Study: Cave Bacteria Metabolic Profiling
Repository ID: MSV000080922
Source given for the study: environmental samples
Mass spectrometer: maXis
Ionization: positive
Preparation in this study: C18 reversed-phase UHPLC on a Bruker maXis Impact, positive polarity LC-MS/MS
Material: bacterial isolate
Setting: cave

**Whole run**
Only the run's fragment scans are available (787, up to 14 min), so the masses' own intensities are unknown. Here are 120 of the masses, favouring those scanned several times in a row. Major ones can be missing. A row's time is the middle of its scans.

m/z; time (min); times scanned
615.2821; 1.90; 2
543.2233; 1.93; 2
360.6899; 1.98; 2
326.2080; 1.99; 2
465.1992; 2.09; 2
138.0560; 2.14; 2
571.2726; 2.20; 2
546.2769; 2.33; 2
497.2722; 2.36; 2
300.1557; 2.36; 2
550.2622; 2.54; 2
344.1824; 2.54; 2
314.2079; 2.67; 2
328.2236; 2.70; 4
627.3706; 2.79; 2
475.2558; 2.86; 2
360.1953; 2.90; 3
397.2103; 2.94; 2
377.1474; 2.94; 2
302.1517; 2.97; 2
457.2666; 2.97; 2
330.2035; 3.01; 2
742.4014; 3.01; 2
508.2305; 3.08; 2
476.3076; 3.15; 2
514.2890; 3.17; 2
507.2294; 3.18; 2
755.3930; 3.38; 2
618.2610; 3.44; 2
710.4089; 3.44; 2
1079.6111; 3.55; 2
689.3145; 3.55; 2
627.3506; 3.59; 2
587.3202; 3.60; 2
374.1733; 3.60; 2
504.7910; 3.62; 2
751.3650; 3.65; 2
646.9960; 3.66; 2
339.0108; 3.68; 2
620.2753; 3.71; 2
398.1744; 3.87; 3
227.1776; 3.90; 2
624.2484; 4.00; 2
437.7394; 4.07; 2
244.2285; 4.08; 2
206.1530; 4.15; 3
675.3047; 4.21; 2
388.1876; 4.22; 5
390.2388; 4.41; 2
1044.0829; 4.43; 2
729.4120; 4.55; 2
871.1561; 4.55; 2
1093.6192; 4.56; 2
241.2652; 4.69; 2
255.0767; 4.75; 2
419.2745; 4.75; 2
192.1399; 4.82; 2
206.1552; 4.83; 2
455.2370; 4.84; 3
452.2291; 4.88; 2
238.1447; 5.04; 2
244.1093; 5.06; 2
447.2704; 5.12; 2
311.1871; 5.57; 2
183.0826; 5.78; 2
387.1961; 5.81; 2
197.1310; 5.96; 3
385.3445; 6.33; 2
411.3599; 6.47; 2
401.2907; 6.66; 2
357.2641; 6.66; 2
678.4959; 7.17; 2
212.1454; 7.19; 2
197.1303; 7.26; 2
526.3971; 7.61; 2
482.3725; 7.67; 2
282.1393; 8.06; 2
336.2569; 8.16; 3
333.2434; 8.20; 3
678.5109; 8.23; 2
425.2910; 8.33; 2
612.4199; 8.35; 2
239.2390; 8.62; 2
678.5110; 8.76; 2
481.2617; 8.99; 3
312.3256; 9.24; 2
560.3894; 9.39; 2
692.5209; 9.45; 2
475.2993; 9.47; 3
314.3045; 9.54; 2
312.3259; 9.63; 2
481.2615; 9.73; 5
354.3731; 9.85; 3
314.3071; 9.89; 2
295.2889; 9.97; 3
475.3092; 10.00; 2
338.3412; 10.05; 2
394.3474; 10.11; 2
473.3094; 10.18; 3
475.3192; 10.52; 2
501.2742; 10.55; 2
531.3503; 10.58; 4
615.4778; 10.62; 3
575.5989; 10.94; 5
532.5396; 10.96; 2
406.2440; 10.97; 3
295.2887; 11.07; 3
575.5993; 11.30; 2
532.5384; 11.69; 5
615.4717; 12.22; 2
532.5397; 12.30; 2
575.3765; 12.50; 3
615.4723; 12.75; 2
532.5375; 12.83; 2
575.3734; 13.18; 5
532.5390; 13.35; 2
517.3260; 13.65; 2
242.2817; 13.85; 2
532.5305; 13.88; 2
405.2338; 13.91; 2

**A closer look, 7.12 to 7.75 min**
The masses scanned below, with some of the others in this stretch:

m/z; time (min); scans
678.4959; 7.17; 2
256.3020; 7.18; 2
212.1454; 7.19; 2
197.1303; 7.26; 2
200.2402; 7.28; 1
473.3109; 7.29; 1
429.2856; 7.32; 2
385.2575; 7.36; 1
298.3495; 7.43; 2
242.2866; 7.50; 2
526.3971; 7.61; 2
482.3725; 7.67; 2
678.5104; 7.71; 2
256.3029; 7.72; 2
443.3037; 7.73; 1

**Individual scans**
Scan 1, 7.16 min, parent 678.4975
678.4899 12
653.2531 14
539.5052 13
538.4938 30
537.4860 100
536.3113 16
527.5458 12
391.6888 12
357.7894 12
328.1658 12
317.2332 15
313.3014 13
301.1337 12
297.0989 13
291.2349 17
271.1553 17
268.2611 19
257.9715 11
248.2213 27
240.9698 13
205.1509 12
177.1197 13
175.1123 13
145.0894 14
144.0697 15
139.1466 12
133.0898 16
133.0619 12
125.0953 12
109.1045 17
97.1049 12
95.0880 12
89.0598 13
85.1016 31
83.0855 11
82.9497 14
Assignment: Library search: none. Tentative formulas, best first: C36H72NO8S+ 0.17. Low-mass fragments fit 139.1466 C10H19+, 89.0598 C4H9O2+, 85.1016 C6H13+, 83.0855 C6H11+.

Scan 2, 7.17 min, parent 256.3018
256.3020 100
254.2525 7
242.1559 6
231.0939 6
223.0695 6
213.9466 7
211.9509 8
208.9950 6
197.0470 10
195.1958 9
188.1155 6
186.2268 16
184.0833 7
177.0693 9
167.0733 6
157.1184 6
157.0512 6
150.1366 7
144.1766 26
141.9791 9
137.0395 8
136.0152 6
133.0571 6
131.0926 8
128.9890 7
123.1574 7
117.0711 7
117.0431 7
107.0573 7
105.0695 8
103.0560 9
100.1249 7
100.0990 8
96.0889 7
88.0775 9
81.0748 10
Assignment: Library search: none. Formula: undetermined. Low-mass fragments fit 144.1766 C9H22N+.

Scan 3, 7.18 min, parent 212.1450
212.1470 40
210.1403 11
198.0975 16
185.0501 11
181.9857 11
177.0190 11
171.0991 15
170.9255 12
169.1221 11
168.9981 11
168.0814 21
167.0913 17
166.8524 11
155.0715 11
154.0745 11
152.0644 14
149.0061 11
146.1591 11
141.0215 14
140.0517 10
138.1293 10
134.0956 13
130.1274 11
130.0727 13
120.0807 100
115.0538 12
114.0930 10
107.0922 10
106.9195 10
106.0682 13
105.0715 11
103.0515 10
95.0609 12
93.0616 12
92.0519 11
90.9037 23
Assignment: Composition C15H18N+; not identified further. This scan alone may not settle the call. Some main peaks are unassigned, so the spectrum may be mixed.

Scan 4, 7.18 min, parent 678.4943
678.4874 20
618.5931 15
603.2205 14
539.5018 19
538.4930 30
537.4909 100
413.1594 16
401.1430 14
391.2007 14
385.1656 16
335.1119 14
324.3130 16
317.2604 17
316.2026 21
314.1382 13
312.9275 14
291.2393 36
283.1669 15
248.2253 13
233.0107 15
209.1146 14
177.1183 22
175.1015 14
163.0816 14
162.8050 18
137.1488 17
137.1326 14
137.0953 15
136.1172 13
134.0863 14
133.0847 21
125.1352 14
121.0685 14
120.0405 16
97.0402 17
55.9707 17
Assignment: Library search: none. Formula: undetermined. Low-mass fragments fit 97.0402 C4H5N2O+.

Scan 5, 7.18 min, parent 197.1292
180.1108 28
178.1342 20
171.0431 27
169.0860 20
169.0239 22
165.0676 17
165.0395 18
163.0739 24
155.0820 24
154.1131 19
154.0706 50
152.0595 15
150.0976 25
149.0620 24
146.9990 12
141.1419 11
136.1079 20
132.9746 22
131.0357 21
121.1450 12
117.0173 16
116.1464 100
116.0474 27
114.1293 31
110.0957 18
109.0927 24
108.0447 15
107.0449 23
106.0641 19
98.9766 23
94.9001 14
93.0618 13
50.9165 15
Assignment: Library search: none. Formula: undetermined. Mass differences fit C3H6 to 155.0820. Low-mass fragments fit 114.1293 C7H16N+.

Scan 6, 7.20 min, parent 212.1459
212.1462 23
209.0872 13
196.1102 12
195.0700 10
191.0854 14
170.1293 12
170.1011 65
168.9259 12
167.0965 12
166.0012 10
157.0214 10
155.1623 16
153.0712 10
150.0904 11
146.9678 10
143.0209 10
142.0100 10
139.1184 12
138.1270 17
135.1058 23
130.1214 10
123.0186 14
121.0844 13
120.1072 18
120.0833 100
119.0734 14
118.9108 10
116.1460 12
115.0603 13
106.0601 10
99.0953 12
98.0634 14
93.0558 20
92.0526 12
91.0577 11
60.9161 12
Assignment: Composition C15H18N+; not identified further. This scan alone may not settle the call. Some main peaks are unassigned, so the spectrum may be mixed.

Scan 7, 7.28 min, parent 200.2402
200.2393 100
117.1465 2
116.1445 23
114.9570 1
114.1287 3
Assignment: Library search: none. Formula: undetermined. Low-mass fragments fit 116.1445 C7H18N+, 114.1287 C7H16N+.

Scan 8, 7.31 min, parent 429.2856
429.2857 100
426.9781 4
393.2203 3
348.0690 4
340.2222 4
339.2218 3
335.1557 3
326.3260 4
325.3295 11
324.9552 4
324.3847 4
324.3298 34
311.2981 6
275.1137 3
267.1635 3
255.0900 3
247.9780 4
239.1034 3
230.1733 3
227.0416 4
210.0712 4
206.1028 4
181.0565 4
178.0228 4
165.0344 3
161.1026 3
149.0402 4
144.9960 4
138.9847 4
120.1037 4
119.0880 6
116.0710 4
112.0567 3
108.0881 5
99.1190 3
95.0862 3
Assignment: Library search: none. Formula: undetermined. Low-mass fragments fit 120.1037 C5H14NO2+, 116.0710 C5H10NO2+, 95.0862 C7H11+.

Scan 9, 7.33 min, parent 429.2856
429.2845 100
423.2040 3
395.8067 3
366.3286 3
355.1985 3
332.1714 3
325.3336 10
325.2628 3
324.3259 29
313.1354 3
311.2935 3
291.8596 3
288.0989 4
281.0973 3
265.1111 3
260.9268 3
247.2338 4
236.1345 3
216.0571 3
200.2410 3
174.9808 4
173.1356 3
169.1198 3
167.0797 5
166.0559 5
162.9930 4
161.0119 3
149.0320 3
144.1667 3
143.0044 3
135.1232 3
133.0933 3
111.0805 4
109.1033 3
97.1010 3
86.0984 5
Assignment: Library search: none. Formula: undetermined. Low-mass fragments fit 97.1010 C7H13+, 86.0984 C5H12N+.

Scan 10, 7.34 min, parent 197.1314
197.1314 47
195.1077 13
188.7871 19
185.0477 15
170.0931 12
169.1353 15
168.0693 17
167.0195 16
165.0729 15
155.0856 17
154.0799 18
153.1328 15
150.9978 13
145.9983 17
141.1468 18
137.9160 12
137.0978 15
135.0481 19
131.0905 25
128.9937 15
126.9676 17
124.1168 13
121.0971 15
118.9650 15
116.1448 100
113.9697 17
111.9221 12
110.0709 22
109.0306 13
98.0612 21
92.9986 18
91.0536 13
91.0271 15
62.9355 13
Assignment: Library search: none. Formula: undetermined. Mass differences fit CO to 169.1353, C3H6 to 155.0856. Low-mass fragments fit 137.0978 C9H13O+, 116.1448 C7H18N+.

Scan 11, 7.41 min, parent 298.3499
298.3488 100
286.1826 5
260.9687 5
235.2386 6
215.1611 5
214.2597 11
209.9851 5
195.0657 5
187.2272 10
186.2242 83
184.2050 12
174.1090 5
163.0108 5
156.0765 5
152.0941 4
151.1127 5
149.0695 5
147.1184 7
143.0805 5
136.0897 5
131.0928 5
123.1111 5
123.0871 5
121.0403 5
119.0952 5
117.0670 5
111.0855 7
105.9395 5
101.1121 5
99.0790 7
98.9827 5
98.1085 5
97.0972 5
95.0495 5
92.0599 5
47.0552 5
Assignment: Ion formula probably C20H44N+. This scan alone may not settle the call.

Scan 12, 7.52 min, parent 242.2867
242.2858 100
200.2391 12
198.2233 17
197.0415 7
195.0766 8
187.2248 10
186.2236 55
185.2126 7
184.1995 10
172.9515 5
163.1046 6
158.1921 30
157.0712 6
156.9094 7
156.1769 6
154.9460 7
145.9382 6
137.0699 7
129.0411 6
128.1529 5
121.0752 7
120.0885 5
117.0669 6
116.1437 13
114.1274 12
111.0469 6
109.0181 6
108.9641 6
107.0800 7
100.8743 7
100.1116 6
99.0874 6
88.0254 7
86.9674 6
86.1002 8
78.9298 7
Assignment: Ion formula probably C16H36N+. This scan alone may not settle the call.

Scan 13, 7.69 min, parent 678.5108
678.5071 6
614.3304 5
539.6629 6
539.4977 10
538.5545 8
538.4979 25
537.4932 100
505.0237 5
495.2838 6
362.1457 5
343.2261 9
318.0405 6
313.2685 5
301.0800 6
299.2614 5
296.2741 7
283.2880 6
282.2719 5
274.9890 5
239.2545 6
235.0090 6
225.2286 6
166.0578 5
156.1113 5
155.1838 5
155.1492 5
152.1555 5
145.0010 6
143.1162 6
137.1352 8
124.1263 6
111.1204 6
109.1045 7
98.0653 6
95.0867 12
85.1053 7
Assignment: Ion formula probably C36H73NO8P+. Likely class: Glycerophospholipids.
Annotated peaks:
95.0867: C7H11+
537.4932: C34H65O4+
538.5545: C35H72NO2+
678.5071: C36H73NO8P+ precursor

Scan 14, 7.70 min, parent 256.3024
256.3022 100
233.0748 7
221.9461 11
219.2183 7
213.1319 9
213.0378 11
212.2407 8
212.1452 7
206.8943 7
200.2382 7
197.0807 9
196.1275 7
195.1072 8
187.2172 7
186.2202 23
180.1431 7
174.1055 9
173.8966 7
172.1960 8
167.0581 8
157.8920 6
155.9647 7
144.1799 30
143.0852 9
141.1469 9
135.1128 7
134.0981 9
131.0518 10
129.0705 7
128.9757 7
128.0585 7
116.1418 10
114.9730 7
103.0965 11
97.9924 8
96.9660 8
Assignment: Ion formula probably C17H38N+. This scan alone may not settle the call.

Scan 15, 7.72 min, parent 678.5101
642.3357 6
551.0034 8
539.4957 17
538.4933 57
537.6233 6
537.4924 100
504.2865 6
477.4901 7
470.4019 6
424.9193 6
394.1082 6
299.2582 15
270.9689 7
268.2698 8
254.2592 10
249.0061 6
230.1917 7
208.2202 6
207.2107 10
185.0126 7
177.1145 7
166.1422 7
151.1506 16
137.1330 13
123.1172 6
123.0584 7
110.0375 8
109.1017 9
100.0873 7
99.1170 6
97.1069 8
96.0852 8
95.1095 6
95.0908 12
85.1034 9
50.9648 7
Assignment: Lipid: PE 31:0 (C36H72NO8P, [M+H]+).
Annotated peaks:
99.1170: C7H15+
109.1017: C8H13+
123.1172: C9H15+
137.1330: C10H17+
207.2107: C15H27+
230.1917: C16H24N+
299.2582: C18H35O3+
537.4924: C34H65O4+

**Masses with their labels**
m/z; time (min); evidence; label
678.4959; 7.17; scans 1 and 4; no label
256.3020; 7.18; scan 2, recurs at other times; no label (perhaps background, or a peak's tail)
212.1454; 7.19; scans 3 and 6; probably C15H18N+ (the spectrum may be mixed)
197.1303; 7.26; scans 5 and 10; no label
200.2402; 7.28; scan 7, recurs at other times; no label (perhaps background, or a peak's tail)
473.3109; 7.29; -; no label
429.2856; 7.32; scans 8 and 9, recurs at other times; no label (perhaps background, or a peak's tail)
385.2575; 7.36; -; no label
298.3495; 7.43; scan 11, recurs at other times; tentatively C20H44N+ (perhaps background, or a peak's tail)
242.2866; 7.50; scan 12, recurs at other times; tentatively C16H36N+ (perhaps background, or a peak's tail)
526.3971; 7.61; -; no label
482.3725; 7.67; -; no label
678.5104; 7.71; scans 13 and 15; PE 31:0, C36H72NO8P [M+H]+
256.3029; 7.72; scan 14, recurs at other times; tentatively C17H38N+ (perhaps background, or a peak's tail)
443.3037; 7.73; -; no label